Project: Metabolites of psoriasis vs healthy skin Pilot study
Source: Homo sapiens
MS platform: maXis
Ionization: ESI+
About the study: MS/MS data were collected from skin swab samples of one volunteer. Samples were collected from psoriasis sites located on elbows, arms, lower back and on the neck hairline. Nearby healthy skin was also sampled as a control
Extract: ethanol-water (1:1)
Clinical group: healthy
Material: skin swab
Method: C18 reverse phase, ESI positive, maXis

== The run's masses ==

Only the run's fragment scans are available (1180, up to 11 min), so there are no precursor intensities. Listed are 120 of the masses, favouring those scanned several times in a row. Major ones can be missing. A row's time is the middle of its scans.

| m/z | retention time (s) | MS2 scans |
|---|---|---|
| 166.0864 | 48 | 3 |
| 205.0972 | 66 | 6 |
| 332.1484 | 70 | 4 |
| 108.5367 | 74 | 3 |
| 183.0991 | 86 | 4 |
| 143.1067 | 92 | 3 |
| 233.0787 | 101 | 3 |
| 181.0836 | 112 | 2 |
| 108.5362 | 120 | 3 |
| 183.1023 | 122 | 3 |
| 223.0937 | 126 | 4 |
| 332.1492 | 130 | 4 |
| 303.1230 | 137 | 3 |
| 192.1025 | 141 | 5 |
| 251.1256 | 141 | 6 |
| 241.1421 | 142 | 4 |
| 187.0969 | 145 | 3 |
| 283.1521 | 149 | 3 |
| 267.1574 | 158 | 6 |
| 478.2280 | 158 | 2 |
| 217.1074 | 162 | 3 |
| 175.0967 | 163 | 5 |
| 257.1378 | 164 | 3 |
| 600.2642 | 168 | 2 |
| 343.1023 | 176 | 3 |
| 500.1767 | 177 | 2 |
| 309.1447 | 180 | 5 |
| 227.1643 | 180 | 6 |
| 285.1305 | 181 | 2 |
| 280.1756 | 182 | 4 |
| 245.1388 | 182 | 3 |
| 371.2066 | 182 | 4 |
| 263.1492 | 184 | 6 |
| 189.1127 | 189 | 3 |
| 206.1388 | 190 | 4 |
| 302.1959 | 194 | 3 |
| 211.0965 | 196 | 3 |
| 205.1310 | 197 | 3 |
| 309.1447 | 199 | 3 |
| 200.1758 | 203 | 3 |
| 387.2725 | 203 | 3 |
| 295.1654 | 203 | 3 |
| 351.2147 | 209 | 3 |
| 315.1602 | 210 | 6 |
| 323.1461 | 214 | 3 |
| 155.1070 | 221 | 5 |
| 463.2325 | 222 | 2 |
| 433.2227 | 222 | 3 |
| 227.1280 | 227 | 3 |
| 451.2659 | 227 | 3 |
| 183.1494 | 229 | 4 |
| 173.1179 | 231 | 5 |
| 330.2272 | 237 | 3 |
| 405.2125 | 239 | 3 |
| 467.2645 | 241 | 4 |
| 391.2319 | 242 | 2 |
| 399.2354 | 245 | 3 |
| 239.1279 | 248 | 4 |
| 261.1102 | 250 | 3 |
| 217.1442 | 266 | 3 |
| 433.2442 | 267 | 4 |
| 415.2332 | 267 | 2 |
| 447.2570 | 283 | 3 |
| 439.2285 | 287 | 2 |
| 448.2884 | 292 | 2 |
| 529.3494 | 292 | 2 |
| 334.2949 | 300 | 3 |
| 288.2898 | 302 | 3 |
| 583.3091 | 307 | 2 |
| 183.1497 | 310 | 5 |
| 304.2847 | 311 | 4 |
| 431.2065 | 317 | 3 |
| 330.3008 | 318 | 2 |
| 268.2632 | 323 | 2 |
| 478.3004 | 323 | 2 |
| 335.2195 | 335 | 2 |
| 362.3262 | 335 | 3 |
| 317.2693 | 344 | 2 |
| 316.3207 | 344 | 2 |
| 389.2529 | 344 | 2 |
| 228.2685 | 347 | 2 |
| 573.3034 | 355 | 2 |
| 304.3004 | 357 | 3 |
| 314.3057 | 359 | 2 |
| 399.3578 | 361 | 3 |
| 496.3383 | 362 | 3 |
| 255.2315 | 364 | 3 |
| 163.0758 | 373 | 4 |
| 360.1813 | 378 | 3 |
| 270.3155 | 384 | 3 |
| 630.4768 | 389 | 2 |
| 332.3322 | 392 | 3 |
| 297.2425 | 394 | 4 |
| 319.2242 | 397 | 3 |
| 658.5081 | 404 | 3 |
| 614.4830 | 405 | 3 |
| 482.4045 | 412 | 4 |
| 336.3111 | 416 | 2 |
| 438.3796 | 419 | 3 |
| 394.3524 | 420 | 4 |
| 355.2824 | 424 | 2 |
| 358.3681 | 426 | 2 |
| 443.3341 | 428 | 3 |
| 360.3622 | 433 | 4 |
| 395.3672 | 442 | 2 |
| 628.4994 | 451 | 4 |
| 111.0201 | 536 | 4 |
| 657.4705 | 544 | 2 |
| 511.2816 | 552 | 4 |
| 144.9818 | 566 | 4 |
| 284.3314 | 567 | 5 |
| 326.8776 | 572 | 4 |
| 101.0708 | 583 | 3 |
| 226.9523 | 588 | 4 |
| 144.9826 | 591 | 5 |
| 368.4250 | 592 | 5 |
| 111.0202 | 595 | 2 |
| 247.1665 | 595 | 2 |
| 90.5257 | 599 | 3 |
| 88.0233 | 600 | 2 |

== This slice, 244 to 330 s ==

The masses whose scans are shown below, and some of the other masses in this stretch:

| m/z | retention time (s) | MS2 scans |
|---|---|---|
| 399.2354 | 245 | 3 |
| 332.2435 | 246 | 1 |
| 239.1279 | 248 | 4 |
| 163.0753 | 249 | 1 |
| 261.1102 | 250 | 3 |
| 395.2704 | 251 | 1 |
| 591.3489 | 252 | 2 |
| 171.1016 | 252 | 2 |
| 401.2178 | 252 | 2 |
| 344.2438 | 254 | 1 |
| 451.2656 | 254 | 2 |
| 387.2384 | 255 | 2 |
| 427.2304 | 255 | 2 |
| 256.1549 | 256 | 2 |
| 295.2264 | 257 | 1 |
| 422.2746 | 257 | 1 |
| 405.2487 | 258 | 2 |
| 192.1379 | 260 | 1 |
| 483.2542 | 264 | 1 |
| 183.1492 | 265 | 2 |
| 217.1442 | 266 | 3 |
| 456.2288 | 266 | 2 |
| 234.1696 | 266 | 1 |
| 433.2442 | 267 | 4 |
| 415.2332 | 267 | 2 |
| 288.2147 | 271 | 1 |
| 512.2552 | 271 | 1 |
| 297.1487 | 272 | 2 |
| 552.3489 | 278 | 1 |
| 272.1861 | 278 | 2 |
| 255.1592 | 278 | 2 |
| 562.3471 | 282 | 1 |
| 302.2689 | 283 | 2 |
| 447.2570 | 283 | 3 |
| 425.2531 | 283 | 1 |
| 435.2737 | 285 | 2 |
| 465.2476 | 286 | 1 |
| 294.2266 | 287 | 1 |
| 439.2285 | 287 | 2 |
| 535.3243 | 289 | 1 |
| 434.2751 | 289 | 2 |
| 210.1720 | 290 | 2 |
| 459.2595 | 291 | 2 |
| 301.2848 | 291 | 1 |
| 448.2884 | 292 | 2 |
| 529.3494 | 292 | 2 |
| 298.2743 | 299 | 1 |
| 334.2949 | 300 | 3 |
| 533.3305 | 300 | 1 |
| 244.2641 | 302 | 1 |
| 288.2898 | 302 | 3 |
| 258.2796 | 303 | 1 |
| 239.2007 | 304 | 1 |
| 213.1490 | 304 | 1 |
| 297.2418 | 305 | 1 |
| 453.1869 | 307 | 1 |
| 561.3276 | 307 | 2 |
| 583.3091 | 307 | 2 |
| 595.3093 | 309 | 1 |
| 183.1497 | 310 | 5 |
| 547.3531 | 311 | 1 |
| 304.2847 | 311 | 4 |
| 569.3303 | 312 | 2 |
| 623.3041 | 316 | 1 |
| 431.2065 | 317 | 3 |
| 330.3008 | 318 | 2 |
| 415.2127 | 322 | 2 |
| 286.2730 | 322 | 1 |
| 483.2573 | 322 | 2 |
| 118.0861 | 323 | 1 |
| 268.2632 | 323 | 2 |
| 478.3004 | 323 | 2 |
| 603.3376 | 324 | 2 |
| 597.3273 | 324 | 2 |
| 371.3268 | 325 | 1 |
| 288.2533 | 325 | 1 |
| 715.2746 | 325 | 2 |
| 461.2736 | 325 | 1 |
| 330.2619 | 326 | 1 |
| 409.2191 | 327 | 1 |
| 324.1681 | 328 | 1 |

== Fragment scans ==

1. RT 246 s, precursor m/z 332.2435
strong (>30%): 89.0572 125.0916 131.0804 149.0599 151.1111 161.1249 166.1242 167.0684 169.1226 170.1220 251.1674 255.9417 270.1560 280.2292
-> Tentative composition C17H34NO5+. Some main peaks are unassigned, so the spectrum may be mixed.

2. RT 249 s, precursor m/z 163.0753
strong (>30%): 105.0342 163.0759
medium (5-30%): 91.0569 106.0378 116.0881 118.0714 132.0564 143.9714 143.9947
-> Likely formula C10H10O2 ([M+H]+, ion C10H11O2+). Confidence 0.95.
Peak assignments: 105.0342 C7H5O+ (C3H6O lost); 132.0564 C9H8O+•; 163.0759 C10H11O2+ (precursor)

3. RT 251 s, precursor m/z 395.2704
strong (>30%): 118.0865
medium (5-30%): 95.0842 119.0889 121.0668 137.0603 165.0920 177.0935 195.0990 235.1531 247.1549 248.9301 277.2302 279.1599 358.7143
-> Low-mass fragments fit 137.0603 C8H9O2+, 118.0865 C5H12NO2+. Tentative formulas, best first: C25H35N2O2+ 0.40. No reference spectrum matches.

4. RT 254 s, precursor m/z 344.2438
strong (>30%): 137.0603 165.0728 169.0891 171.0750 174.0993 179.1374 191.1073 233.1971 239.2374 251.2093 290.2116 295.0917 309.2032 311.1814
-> Mass differences fit 3 H2O to 290.2116. Low-mass fragments fit 137.0603 C8H9O2+. Formula: undetermined. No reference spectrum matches.

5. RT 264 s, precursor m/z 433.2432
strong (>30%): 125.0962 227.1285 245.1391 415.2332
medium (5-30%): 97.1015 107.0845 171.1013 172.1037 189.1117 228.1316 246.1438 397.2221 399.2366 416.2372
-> Tentative composition C21H37O9+.
Peak assignments: 97.1015 C7H13+; 125.0962 C8H13O+; 171.1013 C9H15O3+; 189.1117 C9H17O4+; 227.1285 C12H19O4+; 245.1391 C12H21O5+ (C9H16O4 lost); 397.2221 C21H33O7+ (2 H2O lost); 415.2332 C21H35O8+ (H2O lost)

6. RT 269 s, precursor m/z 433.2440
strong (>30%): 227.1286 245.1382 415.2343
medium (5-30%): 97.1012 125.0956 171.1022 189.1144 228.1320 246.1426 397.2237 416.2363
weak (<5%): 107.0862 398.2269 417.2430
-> Tentative composition C21H37O9+.
Peak assignments: 97.1012 C7H13+; 107.0862 C8H11+; 125.0956 C8H13O+; 171.1022 C9H15O3+; 227.1286 C12H19O4+; 245.1382 C12H21O5+ (C9H16O4 lost); 397.2237 C21H33O7+ (2 H2O lost); 415.2343 C21H35O8+ (H2O lost)

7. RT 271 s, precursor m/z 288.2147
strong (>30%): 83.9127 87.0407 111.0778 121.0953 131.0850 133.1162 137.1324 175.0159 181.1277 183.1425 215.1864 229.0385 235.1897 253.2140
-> Formula: undetermined. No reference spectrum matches.

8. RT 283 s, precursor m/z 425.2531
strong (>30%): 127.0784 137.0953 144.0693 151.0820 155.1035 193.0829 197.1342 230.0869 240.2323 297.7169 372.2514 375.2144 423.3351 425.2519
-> Formula: undetermined. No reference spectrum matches.

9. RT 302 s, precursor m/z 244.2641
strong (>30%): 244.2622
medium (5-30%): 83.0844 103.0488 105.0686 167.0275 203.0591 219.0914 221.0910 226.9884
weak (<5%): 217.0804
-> Tentative composition C15H34NO+.

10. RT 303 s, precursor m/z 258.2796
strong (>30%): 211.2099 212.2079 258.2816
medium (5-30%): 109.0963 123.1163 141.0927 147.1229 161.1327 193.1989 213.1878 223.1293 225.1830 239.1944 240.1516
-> Formula: undetermined. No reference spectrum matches.

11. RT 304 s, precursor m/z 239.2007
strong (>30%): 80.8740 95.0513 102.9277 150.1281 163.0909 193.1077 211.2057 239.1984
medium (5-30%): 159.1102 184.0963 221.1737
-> Mass differences fit CO to 211.2057. Formula: undetermined. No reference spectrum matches.

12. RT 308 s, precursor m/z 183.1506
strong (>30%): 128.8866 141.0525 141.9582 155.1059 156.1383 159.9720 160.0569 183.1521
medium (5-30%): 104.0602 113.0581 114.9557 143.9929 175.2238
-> Mass differences fit HCN to 156.1383. Low-mass fragments fit 156.1383 C9H18NO+. Formula: undetermined. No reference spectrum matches.

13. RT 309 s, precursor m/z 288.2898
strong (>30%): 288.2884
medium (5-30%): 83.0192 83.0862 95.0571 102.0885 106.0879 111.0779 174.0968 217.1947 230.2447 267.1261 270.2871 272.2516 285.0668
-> The ion is C17H38NO2+. This scan alone may not settle the call.

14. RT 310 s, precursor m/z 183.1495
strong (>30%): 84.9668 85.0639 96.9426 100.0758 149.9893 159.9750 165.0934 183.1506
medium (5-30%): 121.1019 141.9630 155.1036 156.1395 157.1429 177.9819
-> Tentative composition C10H19N2O+. This spectrum alone may not be enough to confirm it. Some main peaks are unassigned, so the spectrum may be mixed.

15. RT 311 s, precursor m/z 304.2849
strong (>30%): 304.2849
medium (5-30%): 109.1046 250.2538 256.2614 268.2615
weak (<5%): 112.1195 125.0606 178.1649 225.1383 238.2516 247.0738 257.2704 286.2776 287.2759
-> Tentative composition C17H38NO3+.

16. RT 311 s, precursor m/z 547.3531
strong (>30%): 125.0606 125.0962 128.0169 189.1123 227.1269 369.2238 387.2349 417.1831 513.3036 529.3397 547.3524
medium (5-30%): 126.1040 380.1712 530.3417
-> Low-mass fragments fit 125.0962 C8H13O+. Formula: undetermined. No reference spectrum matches.

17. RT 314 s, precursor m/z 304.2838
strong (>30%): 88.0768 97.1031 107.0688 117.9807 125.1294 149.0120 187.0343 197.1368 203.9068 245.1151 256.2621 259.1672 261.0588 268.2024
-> Formula: undetermined. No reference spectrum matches.

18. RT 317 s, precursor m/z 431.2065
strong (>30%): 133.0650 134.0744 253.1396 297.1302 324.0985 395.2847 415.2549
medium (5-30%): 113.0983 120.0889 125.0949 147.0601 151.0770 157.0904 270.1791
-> Tentative composition C24H31O7+. This scan alone may not settle the call. Some main peaks are unassigned, so the spectrum may be mixed.

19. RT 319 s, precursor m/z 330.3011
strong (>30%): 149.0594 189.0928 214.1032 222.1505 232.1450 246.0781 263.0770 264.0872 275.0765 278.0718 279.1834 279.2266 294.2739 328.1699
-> Tentative composition C19H40NO3+. Some main peaks are unassigned, so the spectrum may be mixed.

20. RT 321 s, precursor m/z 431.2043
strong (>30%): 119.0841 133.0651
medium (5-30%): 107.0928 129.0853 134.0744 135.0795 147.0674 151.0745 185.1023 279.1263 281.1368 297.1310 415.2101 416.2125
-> Tentative composition C22H32NaO7+. Confidence 0.57.
Peak assignments: 133.0651 C9H9O+; 135.0795 C9H11O+; 151.0745 C9H11O2+; 281.1368 C13H22NaO5+ (C9H10O2 lost); 297.1310 C13H22NaO6+ (C9H10O lost)

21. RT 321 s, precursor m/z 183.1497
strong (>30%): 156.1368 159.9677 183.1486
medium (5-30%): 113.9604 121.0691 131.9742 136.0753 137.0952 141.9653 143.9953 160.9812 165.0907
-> Tentative composition C10H19N2O+. This spectrum alone may not be enough to confirm it.

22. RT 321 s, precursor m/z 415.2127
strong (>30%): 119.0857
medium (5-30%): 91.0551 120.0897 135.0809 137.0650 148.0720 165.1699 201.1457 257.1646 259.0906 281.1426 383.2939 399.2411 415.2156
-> Tentative composition C24H31O6+. Confidence 0.80.
Peak assignments: 91.0551 C7H7+; 119.0857 C9H11+; 135.0809 C9H11O+; 415.2156 C24H31O6+ (precursor)

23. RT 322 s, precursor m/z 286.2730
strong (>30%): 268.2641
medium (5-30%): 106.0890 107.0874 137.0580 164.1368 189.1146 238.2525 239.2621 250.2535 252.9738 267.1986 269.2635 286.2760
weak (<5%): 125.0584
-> Tentative composition C17H36NO2+. This scan alone may not settle the call. Confidence 0.90.
Peak assignments: 238.2525 C16H32N+ (CH4O2 lost); 250.2535 C17H32N+ (2 H2O lost); 268.2641 C17H34NO+ (H2O lost); 286.2760 C17H36NO2+ (precursor)

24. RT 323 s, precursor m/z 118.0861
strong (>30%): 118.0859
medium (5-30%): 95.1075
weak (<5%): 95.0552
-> Tentative composition C5H12NO2+. Possibly formed in the source.

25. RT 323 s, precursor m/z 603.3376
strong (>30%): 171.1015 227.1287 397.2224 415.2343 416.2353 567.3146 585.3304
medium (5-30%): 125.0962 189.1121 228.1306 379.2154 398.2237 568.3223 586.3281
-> Tentative composition C30H51O12+.
Peak assignments: 125.0962 C8H13O+; 171.1015 C9H15O3+; 189.1121 C9H17O4+; 227.1287 C12H19O4+; 397.2224 C21H33O7+; 415.2343 C21H35O8+ (C9H16O4 lost); 567.3146 C30H47O10+ (2 H2O lost); 568.3223 C30H48O10+•

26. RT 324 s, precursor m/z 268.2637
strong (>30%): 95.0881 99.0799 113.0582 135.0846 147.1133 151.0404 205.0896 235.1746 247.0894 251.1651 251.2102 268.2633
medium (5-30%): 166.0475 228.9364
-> Tentative composition C17H34NO+. Another ion of the same compound would help confirm this. Some main peaks are unassigned, so the spectrum may be mixed.

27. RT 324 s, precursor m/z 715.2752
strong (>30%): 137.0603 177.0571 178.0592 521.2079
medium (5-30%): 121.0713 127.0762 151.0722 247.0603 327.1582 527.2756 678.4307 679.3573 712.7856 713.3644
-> The ion is C40H43O12+. This scan alone may not settle the call. Some main peaks are unassigned, so the spectrum may be mixed.

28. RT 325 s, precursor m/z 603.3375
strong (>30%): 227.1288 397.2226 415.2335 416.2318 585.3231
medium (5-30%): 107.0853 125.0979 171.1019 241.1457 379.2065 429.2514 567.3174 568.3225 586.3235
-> The ion is C30H51O12+. This scan alone may not settle the call.

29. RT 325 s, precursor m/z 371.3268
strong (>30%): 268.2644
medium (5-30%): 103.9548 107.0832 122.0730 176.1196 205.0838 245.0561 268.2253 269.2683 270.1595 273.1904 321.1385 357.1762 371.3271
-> Tentative composition C21H43N2O3+. Confidence 0.59.
Peak assignments: 268.2644 C17H34NO+ (C4H9NO2 lost); 371.3271 C21H43N2O3+ (precursor)

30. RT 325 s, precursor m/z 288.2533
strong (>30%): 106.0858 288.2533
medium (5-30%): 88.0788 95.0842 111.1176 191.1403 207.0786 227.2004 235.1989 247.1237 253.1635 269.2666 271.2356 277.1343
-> Likely Lauryl diethanolamide, CCCCCCCCCCCC(=O)N(CCO)CCO or a close isomer (C16H33NO3, [M+H]+).

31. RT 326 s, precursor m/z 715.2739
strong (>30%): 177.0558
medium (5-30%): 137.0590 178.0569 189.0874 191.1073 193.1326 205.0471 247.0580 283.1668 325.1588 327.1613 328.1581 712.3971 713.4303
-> The ion is C40H43O12+. This scan alone may not settle the call.

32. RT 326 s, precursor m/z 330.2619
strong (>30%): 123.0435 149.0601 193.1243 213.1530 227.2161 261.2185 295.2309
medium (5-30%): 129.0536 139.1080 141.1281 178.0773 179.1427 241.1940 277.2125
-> Formula: undetermined. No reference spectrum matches.

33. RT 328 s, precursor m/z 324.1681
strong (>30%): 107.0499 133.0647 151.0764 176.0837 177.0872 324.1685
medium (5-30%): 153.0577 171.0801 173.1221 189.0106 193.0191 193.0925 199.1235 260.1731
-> Formula: undetermined. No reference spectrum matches.

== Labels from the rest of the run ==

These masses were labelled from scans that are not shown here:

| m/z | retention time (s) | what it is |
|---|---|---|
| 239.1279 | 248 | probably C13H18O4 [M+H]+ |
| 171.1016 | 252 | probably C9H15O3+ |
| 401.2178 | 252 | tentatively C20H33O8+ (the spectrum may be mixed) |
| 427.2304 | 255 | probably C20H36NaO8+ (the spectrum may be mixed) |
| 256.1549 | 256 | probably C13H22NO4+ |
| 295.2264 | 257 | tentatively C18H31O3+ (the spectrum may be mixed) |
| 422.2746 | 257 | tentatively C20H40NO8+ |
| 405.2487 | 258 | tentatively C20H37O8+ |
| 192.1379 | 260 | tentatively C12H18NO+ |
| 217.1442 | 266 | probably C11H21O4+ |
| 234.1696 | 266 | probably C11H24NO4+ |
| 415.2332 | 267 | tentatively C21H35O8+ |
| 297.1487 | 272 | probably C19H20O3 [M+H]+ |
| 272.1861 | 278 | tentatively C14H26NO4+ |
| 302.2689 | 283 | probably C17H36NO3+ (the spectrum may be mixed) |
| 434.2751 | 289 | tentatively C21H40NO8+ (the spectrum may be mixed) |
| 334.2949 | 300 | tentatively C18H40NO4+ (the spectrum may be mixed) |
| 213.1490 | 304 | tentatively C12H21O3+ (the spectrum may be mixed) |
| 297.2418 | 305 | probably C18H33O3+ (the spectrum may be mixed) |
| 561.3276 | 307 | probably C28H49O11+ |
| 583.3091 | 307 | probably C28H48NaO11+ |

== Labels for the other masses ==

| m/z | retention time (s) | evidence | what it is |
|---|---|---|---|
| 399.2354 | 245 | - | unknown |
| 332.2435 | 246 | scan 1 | tentatively C17H34NO5+ (the spectrum may be mixed) |
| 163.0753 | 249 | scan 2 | probably C10H10O2 [M+H]+ |
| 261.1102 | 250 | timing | probably [M+Na]+ of the molecule that gives 239.1279 (C13H18O4) |
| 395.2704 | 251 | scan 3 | unknown |
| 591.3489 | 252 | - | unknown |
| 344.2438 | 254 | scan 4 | unknown |
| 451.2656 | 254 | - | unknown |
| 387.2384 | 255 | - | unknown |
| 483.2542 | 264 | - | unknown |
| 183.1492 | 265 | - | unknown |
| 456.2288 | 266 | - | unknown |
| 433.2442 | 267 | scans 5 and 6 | tentatively C21H37O9+ |
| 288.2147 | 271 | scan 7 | unknown |
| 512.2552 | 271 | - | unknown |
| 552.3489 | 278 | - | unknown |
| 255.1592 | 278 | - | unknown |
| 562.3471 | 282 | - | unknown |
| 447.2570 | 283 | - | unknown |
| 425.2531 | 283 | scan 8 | unknown |
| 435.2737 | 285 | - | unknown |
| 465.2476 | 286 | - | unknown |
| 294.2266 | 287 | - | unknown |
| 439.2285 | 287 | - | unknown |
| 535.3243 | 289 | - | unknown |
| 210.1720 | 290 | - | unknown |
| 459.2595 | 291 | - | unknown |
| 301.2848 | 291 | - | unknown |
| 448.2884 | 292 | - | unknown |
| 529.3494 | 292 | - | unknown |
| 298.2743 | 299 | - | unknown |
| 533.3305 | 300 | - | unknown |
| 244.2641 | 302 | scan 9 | tentatively C15H34NO+ |
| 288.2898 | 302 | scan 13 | probably C17H38NO2+ |
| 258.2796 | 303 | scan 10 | unknown |
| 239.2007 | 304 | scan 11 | unknown |
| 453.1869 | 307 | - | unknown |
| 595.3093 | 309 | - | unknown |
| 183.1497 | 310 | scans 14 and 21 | tentatively C10H19N2O+ (the spectrum may be mixed) |
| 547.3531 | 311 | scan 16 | unknown |
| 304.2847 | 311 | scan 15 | tentatively C17H38NO3+ |
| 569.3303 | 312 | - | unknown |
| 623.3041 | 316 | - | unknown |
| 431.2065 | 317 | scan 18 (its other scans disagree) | tentatively C24H31O7+ (the spectrum may be mixed) |
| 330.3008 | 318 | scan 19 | tentatively C19H40NO3+ (the spectrum may be mixed) |
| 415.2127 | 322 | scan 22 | tentatively C24H31O6+ |
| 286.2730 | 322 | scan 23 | tentatively C17H36NO2+ |
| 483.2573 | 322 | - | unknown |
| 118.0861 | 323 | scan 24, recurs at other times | tentatively C5H12NO2+ (perhaps background, or a peak's tail) |
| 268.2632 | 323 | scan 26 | tentatively C17H34NO+ (the spectrum may be mixed) |
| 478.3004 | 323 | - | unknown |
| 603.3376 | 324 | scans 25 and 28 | tentatively C30H51O12+ |
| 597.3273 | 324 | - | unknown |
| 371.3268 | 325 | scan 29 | tentatively C21H43N2O3+ |
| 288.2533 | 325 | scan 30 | likely Lauryl diethanolamide or an isomer, C16H33NO3 [M+H]+, usually a lab contaminant |
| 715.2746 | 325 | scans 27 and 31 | probably C40H43O12+ (the spectrum may be mixed) |
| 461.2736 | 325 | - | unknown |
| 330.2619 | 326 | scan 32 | unknown |
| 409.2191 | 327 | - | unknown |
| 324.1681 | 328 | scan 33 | unknown |

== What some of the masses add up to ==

- At 248 s, 2 masses probably come from one molecule, C13H18O4: 239.1279 [M+H]+ and 261.1102 [M+Na]+.